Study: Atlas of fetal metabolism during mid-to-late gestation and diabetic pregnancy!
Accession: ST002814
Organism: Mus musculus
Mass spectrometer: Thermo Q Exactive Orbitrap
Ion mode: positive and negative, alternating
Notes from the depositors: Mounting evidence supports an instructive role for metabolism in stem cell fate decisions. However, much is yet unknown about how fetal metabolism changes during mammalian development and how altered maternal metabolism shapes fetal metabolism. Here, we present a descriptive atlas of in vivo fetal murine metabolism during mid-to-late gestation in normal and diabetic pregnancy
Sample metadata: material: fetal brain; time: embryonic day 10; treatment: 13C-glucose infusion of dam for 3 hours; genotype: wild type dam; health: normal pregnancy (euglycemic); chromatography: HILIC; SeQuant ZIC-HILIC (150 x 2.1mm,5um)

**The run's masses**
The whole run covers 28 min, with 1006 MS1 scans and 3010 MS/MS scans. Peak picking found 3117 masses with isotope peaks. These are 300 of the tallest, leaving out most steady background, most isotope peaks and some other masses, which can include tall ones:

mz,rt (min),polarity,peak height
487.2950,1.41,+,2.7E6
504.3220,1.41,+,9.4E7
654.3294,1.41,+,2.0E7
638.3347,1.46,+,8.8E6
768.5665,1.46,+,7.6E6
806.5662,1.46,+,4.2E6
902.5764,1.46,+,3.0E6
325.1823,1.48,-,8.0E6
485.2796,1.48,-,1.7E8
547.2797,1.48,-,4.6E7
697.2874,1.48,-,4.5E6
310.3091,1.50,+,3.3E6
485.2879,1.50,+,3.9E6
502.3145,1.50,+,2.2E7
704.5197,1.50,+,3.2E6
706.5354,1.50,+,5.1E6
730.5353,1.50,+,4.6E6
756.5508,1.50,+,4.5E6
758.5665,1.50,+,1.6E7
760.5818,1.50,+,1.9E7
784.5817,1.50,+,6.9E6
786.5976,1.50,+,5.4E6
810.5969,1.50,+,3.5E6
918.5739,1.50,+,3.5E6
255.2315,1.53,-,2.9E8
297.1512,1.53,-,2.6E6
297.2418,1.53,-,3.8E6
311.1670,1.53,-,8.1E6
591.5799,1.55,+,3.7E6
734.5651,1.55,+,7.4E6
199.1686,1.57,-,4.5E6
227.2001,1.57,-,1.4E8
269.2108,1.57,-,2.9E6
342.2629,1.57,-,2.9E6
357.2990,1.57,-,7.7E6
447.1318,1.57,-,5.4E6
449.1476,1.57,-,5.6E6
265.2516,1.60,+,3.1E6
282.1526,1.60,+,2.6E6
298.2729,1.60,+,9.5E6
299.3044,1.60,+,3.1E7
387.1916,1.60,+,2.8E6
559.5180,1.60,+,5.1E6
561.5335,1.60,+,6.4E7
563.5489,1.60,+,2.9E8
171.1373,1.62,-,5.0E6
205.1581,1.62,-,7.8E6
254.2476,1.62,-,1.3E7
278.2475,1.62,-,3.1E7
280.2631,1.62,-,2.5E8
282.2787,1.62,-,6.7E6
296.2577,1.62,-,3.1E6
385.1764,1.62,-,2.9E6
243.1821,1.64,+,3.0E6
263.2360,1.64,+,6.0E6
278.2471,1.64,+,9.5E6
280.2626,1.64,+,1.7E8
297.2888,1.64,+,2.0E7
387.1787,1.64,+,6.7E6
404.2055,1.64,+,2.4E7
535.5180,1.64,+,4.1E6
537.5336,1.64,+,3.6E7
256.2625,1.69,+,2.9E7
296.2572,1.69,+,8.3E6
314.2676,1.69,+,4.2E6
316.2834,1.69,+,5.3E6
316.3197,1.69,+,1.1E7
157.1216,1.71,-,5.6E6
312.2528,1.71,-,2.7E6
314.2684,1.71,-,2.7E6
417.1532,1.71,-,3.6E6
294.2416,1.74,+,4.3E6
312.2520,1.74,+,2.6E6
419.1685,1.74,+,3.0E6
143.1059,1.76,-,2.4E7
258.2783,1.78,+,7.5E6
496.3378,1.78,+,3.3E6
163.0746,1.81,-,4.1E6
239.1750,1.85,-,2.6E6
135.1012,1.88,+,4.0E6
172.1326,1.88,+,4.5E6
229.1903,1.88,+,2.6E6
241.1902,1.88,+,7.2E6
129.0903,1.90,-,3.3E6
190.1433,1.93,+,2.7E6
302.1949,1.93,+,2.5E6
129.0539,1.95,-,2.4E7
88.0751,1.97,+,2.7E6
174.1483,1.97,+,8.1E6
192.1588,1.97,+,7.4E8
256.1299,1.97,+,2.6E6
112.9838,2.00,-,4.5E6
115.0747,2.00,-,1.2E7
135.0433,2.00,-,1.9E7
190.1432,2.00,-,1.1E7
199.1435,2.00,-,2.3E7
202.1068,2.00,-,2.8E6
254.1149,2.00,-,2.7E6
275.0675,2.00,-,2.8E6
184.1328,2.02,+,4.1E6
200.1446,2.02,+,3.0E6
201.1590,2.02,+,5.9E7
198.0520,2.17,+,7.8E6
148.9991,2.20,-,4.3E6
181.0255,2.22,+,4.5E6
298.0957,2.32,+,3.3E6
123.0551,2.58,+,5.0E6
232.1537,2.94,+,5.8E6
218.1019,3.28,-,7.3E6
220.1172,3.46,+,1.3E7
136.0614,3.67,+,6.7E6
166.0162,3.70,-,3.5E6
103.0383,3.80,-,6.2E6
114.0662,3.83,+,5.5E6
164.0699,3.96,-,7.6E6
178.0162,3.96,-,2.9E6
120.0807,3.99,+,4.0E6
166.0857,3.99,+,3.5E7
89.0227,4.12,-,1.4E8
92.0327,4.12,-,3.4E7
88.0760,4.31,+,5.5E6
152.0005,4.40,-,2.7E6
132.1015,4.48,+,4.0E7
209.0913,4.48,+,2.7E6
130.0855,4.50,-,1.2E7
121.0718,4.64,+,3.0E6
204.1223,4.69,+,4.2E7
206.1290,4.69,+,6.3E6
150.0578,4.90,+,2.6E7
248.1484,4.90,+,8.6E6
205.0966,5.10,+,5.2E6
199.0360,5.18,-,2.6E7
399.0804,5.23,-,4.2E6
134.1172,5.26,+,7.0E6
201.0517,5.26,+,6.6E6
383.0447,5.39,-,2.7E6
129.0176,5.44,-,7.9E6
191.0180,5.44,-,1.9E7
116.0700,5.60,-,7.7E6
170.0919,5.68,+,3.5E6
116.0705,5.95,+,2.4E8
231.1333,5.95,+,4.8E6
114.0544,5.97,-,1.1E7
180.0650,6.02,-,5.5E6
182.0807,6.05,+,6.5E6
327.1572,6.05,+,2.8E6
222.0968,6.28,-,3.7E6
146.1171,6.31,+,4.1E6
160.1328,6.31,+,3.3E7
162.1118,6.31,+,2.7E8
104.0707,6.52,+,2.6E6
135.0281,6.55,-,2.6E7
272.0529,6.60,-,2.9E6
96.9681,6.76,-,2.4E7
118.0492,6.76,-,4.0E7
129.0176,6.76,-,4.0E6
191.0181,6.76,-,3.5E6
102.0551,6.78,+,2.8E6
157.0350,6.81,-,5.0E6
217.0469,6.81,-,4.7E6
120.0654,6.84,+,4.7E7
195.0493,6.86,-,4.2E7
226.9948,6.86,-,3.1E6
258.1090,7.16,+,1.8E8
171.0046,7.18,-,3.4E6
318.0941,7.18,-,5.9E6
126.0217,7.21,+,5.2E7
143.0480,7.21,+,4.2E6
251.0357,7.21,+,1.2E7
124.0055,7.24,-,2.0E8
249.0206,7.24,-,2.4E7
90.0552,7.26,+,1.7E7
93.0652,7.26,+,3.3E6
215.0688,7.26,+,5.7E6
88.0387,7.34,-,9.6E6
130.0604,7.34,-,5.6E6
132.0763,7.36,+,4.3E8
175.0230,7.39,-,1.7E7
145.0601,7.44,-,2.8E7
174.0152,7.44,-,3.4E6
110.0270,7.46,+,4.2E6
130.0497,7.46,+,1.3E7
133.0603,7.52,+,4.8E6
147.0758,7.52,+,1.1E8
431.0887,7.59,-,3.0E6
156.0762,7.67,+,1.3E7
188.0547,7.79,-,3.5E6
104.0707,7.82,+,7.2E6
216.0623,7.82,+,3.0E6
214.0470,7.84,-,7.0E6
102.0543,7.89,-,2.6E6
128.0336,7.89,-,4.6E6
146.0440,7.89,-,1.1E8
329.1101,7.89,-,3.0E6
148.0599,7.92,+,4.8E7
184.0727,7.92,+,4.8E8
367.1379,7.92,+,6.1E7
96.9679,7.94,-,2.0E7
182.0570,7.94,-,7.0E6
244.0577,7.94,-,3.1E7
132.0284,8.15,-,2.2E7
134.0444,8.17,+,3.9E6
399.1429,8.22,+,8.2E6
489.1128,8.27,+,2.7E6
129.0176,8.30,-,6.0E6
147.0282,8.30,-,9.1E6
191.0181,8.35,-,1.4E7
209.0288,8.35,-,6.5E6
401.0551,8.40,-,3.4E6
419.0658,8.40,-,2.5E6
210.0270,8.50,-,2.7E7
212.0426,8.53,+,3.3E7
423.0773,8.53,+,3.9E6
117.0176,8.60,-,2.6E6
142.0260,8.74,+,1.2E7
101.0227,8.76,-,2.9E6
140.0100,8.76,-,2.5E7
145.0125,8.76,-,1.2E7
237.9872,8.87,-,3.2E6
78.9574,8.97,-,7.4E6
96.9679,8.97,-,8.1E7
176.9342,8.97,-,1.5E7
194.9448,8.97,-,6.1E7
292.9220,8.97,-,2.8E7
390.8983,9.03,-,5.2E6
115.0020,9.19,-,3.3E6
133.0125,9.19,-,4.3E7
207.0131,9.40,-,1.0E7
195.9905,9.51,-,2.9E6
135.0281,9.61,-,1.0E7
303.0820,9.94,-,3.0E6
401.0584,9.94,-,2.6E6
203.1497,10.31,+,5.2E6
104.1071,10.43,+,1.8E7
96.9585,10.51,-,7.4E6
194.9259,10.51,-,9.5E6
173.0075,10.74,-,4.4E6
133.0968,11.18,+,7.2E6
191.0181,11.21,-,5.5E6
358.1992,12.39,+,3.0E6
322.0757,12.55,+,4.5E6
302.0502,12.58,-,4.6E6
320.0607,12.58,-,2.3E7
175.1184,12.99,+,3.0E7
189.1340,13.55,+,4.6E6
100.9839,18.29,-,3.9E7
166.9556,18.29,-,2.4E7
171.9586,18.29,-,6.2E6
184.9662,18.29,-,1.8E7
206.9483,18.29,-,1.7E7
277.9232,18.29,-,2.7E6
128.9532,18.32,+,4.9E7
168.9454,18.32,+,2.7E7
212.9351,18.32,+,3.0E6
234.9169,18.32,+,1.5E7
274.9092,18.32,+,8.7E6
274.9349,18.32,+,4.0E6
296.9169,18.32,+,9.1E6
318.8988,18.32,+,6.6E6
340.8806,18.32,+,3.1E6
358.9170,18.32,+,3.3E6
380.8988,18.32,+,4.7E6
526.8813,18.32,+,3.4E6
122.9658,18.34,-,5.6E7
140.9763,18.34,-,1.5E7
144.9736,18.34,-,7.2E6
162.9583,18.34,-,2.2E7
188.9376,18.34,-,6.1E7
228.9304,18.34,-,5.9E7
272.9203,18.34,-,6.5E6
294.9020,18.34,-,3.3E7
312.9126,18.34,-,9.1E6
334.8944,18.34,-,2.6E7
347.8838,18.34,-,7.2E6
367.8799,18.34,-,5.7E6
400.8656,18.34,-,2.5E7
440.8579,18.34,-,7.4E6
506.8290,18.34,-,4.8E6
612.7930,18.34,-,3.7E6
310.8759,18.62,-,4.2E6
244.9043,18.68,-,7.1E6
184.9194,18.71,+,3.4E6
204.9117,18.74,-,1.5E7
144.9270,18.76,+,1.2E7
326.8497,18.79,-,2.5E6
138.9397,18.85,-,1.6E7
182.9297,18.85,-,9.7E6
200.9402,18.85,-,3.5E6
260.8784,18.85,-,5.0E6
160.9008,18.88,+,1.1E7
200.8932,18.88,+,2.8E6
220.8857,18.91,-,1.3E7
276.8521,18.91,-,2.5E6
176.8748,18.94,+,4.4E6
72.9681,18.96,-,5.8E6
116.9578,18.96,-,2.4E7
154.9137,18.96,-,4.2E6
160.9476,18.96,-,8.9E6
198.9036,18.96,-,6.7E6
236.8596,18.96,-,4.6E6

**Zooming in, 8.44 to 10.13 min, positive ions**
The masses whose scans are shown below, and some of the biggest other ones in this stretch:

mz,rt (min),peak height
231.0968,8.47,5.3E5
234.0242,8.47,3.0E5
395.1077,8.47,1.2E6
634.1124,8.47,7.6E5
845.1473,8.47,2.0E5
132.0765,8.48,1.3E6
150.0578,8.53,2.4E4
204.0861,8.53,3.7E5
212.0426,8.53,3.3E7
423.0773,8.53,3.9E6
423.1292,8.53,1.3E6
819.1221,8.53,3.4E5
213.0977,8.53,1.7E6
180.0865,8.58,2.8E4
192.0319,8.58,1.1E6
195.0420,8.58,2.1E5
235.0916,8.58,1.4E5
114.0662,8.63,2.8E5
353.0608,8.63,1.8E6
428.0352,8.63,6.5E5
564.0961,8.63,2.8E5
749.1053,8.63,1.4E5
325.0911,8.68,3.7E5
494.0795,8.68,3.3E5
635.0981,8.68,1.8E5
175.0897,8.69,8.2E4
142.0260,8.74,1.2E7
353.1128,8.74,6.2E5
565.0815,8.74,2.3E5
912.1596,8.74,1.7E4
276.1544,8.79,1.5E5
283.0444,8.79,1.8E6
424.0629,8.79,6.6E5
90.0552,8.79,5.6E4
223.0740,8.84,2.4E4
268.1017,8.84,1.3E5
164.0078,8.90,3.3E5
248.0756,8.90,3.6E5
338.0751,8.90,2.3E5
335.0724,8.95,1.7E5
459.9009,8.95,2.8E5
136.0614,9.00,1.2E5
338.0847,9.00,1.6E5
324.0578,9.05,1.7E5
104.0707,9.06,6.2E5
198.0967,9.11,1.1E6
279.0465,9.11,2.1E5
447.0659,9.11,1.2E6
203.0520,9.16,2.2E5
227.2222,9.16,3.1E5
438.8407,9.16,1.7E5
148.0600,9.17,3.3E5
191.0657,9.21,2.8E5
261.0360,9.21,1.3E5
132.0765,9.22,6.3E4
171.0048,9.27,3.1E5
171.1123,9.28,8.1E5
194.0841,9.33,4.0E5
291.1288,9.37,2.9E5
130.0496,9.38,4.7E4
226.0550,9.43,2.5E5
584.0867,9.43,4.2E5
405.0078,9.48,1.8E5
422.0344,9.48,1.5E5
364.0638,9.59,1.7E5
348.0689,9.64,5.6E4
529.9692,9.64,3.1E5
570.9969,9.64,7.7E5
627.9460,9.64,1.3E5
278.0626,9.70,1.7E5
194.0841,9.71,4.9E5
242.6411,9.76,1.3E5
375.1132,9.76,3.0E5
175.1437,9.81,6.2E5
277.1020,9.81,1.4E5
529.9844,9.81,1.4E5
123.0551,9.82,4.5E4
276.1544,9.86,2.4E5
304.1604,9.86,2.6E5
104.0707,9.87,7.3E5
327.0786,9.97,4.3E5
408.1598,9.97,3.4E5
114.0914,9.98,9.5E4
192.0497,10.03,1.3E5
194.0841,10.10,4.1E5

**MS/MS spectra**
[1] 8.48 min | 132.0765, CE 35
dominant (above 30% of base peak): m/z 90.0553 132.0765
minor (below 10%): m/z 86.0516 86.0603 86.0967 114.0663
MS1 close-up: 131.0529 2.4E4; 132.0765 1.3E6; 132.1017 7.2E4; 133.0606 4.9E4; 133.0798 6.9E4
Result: Tentatively Creatine, CN(CC(=O)O)C(=N)N (C4H9N3O2, [M+H]+). Likely class: Carboxylic acids and derivatives.
Structure candidates for C4H9N3O2 [M+H]+, most likely first:
Creatine, CN(CC(=O)O)C(=N)N 0.68
not listed 0.32
Annotated peaks:
132.0765 = precursor
90.0553 = C3H8NO2+ (CH2N2 lost)

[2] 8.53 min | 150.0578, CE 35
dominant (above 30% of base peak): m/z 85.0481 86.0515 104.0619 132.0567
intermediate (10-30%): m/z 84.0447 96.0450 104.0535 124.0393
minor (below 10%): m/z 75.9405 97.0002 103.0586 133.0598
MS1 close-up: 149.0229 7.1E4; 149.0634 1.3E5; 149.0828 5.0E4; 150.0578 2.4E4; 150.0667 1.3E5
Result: Best ion formula, uncertain: C5H12NO2S+. Some main peaks are unassigned, so the spectrum may be mixed. The spectrum may be mixed.

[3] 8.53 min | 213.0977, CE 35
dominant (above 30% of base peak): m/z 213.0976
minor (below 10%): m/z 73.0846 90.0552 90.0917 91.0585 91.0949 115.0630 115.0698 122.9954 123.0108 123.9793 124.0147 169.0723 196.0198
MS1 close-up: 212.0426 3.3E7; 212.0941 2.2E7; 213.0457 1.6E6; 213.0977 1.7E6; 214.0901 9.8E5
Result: Composition C7H18NO4S+; not identified further. What was isolated is the M+1 isotope of that ion. The spectrum may be mixed.

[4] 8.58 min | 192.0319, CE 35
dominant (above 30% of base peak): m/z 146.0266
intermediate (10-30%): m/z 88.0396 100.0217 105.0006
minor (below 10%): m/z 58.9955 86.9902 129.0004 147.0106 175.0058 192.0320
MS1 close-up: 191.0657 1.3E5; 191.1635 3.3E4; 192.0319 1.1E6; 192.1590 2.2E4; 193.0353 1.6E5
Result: Tentatively 2-methyl-1,3-thiazolidine-2,4-dicarboxylic acid, CC1(C(=O)O)NC(C(=O)O)CS1 (C6H9NO4S, [M+H]+). Likely class: Carboxylic acids and derivatives.
Structure candidates for C6H9NO4S [M+H]+, most likely first:
2-methyl-1,3-thiazolidine-2,4-dicarboxylic acid, CC1(C(=O)O)NC(C(=O)O)CS1 0.50
2-(carboxymethyl)-1,3-thiazolidine-4-carboxylic acid, O=C(O)CC1NC(C(=O)O)CS1 0.08
2-methyl-1,3-thiazolidine-2,5-dicarboxylic acid, CC1(C(=O)O)NCC(C(=O)O)S1 0.05
thiomorpholine-3,5-dicarboxylic acid, O=C(O)C1CSCC(C(=O)O)N1 0.04
not listed 0.33
Annotated peaks:
192.0320 = precursor
146.0266 = C5H8NO2S+ (CH2O2 lost)
105.0006 = C3H5O2S+ (C3H5NO2 lost)
100.0217 = C4H6NS+ (C2H4O4 lost)
88.0396 = C3H6NO2+
86.9902 = C3H3OS+

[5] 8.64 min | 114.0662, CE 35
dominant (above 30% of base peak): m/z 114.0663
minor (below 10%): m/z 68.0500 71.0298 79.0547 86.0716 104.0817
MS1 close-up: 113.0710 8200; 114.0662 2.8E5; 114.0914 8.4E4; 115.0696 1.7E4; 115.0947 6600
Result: Likely formula C4H7N3O ([M+H]+, ion C4H8N3O+).

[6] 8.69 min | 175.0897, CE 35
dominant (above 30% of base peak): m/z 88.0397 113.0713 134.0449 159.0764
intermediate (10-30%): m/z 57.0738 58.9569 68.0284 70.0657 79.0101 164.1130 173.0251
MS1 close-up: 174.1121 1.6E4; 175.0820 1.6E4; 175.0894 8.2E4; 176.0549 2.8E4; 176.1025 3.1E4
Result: Fragments with one fitting formula: 113.0713 C5H9N2O+, 70.0657 C4H8N+. Possible markers: 70.0657 (proline immonium). No formula scored well. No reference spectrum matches.

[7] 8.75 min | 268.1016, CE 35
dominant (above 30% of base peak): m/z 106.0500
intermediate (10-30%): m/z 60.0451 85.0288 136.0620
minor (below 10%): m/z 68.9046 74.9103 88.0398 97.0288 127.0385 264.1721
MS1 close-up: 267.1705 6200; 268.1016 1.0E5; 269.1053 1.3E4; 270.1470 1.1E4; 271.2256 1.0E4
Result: Likely formula C9H17NO8 ([M+H]+, ion C9H18NO8+).
Structure candidates for C9H17NO8 [M+H]+, most likely first:
O-(alpha-mannosyl)-serine, NC(COC1OC(CO)C(O)C(O)C1O)C(=O)O 0.15
O=C(O)C(CO)NC1OC(CO)C(O)C(O)C1O 0.15
not listed 0.70
Annotated peaks:
127.0385 = C6H7O3+
106.0500 = C3H8NO3+
97.0288 = C5H5O2+
88.0398 = C3H6NO2+
85.0288 = C4H5O2+
60.0451 = C2H6NO+

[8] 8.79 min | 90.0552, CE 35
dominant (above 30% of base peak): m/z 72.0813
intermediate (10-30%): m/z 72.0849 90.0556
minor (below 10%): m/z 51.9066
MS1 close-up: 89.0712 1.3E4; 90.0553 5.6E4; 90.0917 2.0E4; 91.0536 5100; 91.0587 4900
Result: Composition C3H8NO2+; not identified further. This scan alone may not settle the call. Some main peaks are unassigned, so the spectrum may be mixed.

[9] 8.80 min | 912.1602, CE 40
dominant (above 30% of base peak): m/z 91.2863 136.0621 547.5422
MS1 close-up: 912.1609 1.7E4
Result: Composition C27H45N7O20P3S+; not identified further. This scan alone may not settle the call. Some main peaks are unassigned, so the spectrum may be mixed.

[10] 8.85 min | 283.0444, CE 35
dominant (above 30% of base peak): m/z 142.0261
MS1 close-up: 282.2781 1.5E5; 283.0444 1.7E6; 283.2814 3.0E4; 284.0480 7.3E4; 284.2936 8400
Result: Composition C4H17N2O8P2+; not identified further.
Annotated peaks:
142.0261 = C2H9NO4P+

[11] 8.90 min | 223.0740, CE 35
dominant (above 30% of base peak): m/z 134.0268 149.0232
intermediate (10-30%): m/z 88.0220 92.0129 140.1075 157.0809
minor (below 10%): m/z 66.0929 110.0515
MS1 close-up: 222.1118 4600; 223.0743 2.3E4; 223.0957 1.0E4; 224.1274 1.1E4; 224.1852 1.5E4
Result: Likely Cystathionine, NC(CCSCC(N)C(=O)O)C(=O)O (C7H14N2O4S, [M+H]+). Likely class: Carboxylic acids and derivatives. This scan alone may not settle the call.
Structure candidates for C7H14N2O4S [M+H]+, most likely first:
Cystathionine, NC(CCSCC(N)C(=O)O)C(=O)O 0.84
not listed 0.16
Annotated peaks:
134.0268 = C4H8NO2S+ (C3H7NO2 lost)
88.0220 = C3H6NS+

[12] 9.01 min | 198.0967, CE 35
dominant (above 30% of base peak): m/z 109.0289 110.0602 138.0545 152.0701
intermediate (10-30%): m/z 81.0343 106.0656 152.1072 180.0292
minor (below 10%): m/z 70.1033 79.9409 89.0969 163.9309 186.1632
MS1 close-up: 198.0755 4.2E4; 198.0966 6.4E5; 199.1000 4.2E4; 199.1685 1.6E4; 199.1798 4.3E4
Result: Best ion formula, uncertain: C6H16NO6+. Some main peaks are unassigned, so the spectrum may be mixed.

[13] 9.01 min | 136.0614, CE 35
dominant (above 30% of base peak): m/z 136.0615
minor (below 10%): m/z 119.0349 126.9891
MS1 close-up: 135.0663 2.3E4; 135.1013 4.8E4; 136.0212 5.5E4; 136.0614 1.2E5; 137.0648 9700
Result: Composition C5H6N5+; not identified further. Possibly formed in the source.

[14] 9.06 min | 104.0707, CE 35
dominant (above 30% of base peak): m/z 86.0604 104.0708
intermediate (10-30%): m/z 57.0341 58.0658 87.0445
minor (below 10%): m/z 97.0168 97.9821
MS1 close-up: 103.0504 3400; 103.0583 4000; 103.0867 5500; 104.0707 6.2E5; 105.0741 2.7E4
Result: Tentatively 3-aminoisobutanoic acid, CC(CN)C(=O)O (C4H9NO2, [M+H]+).
Structure candidates for C4H9NO2 [M+H]+, most likely first:
3-aminoisobutanoic acid, CC(CN)C(=O)O 0.62
not listed 0.38
Annotated peaks:
104.0708 = precursor
87.0445 = C4H7O2+ (NH3 lost)
86.0604 = C4H8NO+ (H2O lost)
58.0658 = C3H8N+ (CH2O2 lost)
57.0341 = C3H5O+ (CH5NO lost)

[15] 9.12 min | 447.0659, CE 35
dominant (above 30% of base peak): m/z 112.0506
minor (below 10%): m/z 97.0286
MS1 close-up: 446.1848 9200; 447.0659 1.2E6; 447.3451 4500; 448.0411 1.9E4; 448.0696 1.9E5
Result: Likely Cdp-ethanolamine, NCCOP(=O)(O)OP(=O)(O)OCC1OC(n2ccc(N)nc2=O)C(O)C1O or a close isomer (C11H20N4O11P2, [M+H]+). Likely class: Pyrimidine nucleotides.
Structure candidates for C11H20N4O11P2 [M+H]+, most likely first:
Cdp-ethanolamine, NCCOP(=O)(O)OP(=O)(O)OCC1OC(n2ccc(N)nc2=O)C(O)C1O 0.24
not listed 0.76
Annotated peaks:
112.0506 = C4H6N3O+
97.0286 = C5H5O2+

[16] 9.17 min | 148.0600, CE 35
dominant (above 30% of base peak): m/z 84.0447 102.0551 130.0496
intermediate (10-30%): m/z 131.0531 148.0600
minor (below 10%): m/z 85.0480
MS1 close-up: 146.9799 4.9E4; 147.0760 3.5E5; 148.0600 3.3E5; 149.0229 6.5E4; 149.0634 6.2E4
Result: Putatively glutamic acid (C5H9NO4, [M+H]+): NC(CCC(=O)O)C(=O)O. Compound class: Organic acids and derivatives / Carboxylic acids and derivatives.
Annotated peaks:
148.0600 = precursor
130.0496 = C5H8NO3+ (H2O lost)
102.0551 = C4H8NO2+ (CH2O2 lost)
84.0447 = C4H6NO+ (CH2O2 + H2O lost)

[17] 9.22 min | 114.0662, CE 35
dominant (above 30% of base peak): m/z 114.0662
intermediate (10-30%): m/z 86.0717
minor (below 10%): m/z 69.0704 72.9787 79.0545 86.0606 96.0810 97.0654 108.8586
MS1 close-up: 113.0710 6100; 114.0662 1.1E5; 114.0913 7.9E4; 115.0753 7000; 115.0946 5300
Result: Likely formula C4H7N3O ([M+H]+, ion C4H8N3O+).

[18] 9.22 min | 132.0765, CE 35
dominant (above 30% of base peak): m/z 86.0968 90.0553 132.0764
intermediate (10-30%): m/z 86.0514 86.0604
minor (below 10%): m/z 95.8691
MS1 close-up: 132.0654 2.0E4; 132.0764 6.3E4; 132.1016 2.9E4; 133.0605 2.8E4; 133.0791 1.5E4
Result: Fragments with one fitting formula: 90.0553 C3H8NO2+, 86.0604 C4H8NO+. No formula scored well. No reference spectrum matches.

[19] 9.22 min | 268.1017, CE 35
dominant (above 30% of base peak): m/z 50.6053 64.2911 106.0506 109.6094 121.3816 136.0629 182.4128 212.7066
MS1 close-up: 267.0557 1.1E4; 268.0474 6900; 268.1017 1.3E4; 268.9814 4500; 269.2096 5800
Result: Composition C9H18NO8+; not identified further. This scan alone may not settle the call. Some main peaks are unassigned, so the spectrum may be mixed.

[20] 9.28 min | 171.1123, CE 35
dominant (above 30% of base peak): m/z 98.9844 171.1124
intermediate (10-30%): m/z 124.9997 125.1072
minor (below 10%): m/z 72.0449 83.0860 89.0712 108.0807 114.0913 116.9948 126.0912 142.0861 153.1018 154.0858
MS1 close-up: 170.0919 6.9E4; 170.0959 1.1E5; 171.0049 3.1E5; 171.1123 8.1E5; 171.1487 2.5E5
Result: Composition C8H15N2O2+; not identified further.
Annotated peaks:
171.1124 = precursor
154.0858 = C8H12NO2+ (NH3 lost)
153.1018 = C8H13N2O+ (H2O lost)
142.0861 = C7H12NO2+ (CH3N lost)
126.0912 = C7H12NO+ (CH3NO lost)
125.1072 = C7H13N2+ (CH2O2 lost)
114.0913 = C6H12NO+ (C2H3NO lost)
108.0807 = C7H10N+ (CH5NO2 lost)
89.0712 = C3H9N2O+ (C5H6O lost)
83.0860 = C6H11+ (C2H4N2O2 lost)
72.0449 = C3H6NO+ (C5H9NO lost)

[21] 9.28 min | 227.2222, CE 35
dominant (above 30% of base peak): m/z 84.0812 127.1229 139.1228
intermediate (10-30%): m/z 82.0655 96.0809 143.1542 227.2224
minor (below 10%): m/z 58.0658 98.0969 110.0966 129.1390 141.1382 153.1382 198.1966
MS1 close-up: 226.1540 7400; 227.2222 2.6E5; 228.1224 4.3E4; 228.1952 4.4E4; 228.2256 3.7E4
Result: Likely formula C12H26N4 ([M+H]+, ion C12H27N4+).
Structure candidates for C12H26N4 [M+H]+, most likely first:
1,5,9,13-tetrazacyclohexadec-13-ene, C1=NCCCNCCCNCCCNCC1 0.28
2-[4-(1,3-diazinan-2-yl)butyl]-1,3-diazinane, C1CNC(CCCCC2NCCCN2)NC1 0.06
1,4,8,11-tetrazabicyclo[6.6.2]hexadecane, C1CNCCN2CCCNCCN(C1)CC2 0.05
1-[4-(1,3-diazinan-2-yl)butyl]-1,3-diazinane, C1CNC(CCCCN2CCCNC2)NC1 0.03
not listed 0.58
Annotated peaks:
227.2224 = precursor
153.1382 = C9H17N2+ (C3H10N2 lost)
143.1542 = C8H19N2+ (C4H8N2 lost)
141.1382 = C8H17N2+ (C4H10N2 lost)
139.1228 = C8H15N2+ (C4H12N2 lost)
127.1229 = C7H15N2+
96.0809 = C6H10N+
84.0812 = C5H10N+
82.0655 = C5H8N+
58.0658 = C3H8N+

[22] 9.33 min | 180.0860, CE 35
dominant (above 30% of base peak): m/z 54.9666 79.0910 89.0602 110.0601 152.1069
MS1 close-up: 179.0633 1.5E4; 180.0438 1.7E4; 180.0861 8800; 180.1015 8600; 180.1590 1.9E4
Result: Best ion formula, uncertain: C6H14NO5+. Some main peaks are unassigned, so the spectrum may be mixed. The spectrum may be mixed.

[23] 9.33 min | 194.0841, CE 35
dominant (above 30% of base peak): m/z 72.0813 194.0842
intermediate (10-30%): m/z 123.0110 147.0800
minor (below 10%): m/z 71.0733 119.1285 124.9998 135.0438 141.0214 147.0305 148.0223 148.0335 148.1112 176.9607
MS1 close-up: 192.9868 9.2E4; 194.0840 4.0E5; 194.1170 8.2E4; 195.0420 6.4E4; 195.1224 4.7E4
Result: Composition C7H16NO3S+; not identified further. Another ion of the same compound would help confirm this.
Annotated peaks:
194.0842 = precursor
123.0110 = C3H7O3S+ (C4H9N lost)
72.0813 = C4H10N+

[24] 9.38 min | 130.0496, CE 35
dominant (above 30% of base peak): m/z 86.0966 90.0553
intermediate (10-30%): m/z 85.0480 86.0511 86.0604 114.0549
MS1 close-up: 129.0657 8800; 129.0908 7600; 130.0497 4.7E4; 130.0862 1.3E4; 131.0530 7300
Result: Composition C5H8NO3+; not identified further. This scan alone may not settle the call.

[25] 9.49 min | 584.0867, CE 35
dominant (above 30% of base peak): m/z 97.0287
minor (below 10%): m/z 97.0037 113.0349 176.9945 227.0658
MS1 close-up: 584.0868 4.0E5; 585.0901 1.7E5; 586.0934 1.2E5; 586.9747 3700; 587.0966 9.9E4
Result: Uridine diphosphate glucose, C15H24N2O17P2, [M+NH4]+, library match (level 2). SMILES O=c1nc(O)ccn1C1OC(COP(=O)(O)OP(=O)(O)OC2OC(CO)C(O)C(O)C2O)C(O)C1O No standard was run, so an isomer is possible. Compound class: Nucleosides, nucleotides, and analogues > Pyrimidine nucleotides.
Annotated peaks:
227.0658 = C9H11N2O5+
176.9945 = C5H6O5P+
113.0349 = C4H5N2O2+
97.0287 = C5H5O2+

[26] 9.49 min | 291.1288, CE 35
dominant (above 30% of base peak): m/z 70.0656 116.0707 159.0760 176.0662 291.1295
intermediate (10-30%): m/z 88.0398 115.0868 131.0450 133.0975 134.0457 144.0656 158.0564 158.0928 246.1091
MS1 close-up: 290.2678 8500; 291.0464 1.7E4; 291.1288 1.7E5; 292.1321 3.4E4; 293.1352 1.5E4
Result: [M+H]+ of C10H18N4O6: Argininosuccinic acid, N=C(NCCCC(N)C(=O)O)NC(CC(=O)O)C(=O)O.
Structure candidates for C10H18N4O6 [M+H]+, most likely first:
Argininosuccinic acid, N=C(NCCCC(N)C(=O)O)NC(CC(=O)O)C(=O)O 0.97
not listed 0.03
Annotated peaks:
291.1295 = precursor
246.1091 = C9H16N3O5+ (CH3NO lost)
176.0662 = C5H10N3O4+ from *NC(=N)NC(CC(=O)O)C(=O)O
159.0760 = C6H11N2O3+
158.0928 = C6H12N3O2+ from *C(=N)NCCCC(N)C(=O)O
158.0564 = C5H8N3O3+
144.0656 = C6H10NO3+
134.0457 = C4H8NO4+ from *NC(CC(=O)O)C(=O)O
133.0975 = C5H13N2O2+ from *NCCCC(N)C(=O)O
131.0450 = C4H7N2O3+
116.0707 = C5H10NO2+ from *CCCC(N)C(=O)O
115.0868 = C5H11N2O+
88.0398 = C3H6NO2+
70.0656 = C4H8N+

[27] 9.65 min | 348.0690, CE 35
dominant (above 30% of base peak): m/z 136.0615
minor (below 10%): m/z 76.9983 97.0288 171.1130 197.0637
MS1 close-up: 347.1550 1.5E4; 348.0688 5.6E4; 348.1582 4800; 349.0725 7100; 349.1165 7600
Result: Likely formula C10H14N5O7P ([M+H]+, ion C10H15N5O7P+).
Structure candidates for C10H14N5O7P [M+H]+, most likely first:
adenosine 5'-monophosphate, Nc1ncnc2c1ncn2C1OC(COP(=O)(O)O)C(O)C1O 0.44
2'-Adenylic acid, Nc1ncnc2c1ncn2C1OC(CO)C(O)C1OP(=O)(O)O 0.09
Alpha-adenosine monophosphate, Nc1ncnc2ncn(C3OC(COP(=O)(O)O)C(O)C3O)c12 0.03
not listed 0.44
Annotated peaks:
171.1130 = C8H15N2O2+
97.0288 = C5H5O2+

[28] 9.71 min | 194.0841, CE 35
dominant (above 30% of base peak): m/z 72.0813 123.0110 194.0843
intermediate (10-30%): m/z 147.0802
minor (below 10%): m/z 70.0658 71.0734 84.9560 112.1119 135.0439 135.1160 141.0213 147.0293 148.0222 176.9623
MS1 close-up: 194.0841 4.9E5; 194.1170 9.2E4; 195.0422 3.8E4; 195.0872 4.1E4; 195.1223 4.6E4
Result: Best ion formula, uncertain: C7H16NO3S+.
Annotated peaks:
194.0843 = precursor
123.0110 = C3H7O3S+ (C4H9N lost)
72.0813 = C4H10N+

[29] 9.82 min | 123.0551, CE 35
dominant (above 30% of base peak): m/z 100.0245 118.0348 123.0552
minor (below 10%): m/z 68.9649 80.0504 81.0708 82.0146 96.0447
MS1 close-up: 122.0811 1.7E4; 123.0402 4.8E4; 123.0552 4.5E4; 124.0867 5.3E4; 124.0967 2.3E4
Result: Best ion formula, uncertain: C6H7N2O+. The spectrum may be mixed.

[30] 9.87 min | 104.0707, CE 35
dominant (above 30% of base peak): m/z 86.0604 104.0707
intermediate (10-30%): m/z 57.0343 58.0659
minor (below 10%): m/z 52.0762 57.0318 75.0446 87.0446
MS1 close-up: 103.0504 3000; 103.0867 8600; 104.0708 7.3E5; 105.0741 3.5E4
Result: Tentatively 3-aminoisobutanoic acid, CC(CN)C(=O)O (C4H9NO2, [M+H]+).
Structure candidates for C4H9NO2 [M+H]+, most likely first:
3-aminoisobutanoic acid, CC(CN)C(=O)O 0.61
not listed 0.39
Annotated peaks:
104.0707 = precursor
87.0446 = C4H7O2+ (NH3 lost)
86.0604 = C4H8NO+ (H2O lost)
58.0659 = C3H8N+ (CH2O2 lost)
57.0343 = C3H5O+ (CH5NO lost)

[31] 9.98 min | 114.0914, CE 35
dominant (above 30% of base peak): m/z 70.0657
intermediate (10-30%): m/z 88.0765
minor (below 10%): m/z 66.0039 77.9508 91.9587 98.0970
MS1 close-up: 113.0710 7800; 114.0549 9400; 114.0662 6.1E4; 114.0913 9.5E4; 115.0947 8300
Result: Likely formula C6H11NO ([M+H]+, ion C6H12NO+).
Structure candidates for C6H13NO2 [M+H-H2O]+, most likely first:
4-(2-Hydroxyethyl)morpholine, OCCN1CCOCC1 0.10
not listed 0.90
Annotated peaks:
88.0765 = C4H10NO+ (C2H2 lost)
70.0657 = C4H8N+ (C2H4O lost)

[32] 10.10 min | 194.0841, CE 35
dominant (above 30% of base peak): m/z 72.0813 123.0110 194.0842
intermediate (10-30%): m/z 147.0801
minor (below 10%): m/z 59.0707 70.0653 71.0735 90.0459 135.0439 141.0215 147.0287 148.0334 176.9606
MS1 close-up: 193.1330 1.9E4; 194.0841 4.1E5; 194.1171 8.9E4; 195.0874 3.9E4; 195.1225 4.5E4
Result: Best ion formula, uncertain: C7H16NO3S+.
Annotated peaks:
194.0842 = precursor
123.0110 = C3H7O3S+ (C4H9N lost)
72.0813 = C4H10N+

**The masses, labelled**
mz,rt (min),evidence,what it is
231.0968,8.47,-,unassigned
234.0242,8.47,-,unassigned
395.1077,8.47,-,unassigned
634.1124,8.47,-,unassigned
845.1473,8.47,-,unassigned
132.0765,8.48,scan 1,"tentatively Creatine, C4H9N3O2 [M+H]+"
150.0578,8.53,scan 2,tentatively C5H12NO2S+ (the spectrum may be mixed)
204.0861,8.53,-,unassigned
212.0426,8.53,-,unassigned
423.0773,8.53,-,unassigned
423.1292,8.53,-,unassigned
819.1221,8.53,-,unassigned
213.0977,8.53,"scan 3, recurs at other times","perhaps an isotope peak of C7H18NO4S+ (perhaps background, or a peak's tail)"
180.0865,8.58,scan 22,tentatively C6H14NO5+ (the spectrum may be mixed)
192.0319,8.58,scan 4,"tentatively 2-methyl-1,3-thiazolidine-2,4-dicarboxylic acid, C6H9NO4S [M+H]+"
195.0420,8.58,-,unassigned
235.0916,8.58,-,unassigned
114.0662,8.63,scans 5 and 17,probably C4H7N3O [M+H]+
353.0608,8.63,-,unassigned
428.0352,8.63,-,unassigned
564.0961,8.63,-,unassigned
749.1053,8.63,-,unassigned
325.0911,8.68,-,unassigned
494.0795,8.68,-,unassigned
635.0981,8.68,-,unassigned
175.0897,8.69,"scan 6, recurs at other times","unassigned (perhaps background, or a peak's tail)"
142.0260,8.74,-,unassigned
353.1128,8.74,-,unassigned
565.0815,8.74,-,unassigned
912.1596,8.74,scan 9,probably C27H45N7O20P3S+ (the spectrum may be mixed)
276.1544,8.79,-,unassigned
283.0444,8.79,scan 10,C4H17N2O8P2+
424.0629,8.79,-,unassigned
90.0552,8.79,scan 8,probably C3H8NO2+ (the spectrum may be mixed)
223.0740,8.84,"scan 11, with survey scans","probably an isotope peak of 221.0762, and not the ion that its scan alone suggests"
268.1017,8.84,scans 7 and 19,probably C9H17NO8 [M+H]+
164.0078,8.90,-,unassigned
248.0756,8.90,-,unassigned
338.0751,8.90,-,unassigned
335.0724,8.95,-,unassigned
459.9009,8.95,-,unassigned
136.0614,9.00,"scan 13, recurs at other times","probably C5H6N5+ (perhaps background, or a peak's tail)"
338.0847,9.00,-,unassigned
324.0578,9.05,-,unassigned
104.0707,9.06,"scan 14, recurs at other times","tentatively 3-aminoisobutanoic acid, C4H9NO2 [M+H]+ (perhaps background, or a peak's tail)"
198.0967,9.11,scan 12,tentatively C6H16NO6+ (the spectrum may be mixed)
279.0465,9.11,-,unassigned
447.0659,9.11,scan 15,"likely Cdp-ethanolamine or an isomer, C11H20N4O11P2 [M+H]+"
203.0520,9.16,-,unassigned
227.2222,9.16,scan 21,probably C12H26N4 [M+H]+
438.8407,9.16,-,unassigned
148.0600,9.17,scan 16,"putatively glutamic acid, C5H9NO4 [M+H]+"
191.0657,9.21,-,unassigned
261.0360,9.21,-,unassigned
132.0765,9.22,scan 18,unassigned
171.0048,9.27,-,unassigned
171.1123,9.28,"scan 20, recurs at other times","C8H15N2O2+ (perhaps background, or a peak's tail)"
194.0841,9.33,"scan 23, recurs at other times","probably C7H16NO3S+ (perhaps background, or a peak's tail)"
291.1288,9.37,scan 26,"Argininosuccinic acid, C10H18N4O6 [M+H]+"
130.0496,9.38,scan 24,probably C5H8NO3+
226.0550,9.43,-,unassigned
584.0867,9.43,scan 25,"putatively Uridine diphosphate glucose or an isomer, C15H24N2O17P2 [M+NH4]+"
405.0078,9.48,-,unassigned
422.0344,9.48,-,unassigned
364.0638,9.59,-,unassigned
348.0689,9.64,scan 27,probably C10H14N5O7P [M+H]+
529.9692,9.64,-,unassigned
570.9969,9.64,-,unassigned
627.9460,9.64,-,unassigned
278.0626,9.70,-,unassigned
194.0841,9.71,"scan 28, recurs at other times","tentatively C7H16NO3S+ (perhaps background, or a peak's tail)"
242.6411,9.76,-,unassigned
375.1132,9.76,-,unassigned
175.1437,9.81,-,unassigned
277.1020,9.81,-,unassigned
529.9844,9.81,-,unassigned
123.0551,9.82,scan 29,tentatively C6H7N2O+ (the spectrum may be mixed)
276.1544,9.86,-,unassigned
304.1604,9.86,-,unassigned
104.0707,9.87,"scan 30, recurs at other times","tentatively 3-aminoisobutanoic acid, C4H9NO2 [M+H]+ (perhaps background, or a peak's tail)"
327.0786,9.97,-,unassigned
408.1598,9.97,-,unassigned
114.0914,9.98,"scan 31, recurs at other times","probably C6H11NO [M+H]+ (perhaps background, or a peak's tail)"
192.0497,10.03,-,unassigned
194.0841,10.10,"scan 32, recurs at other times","tentatively C7H16NO3S+ (perhaps background, or a peak's tail)"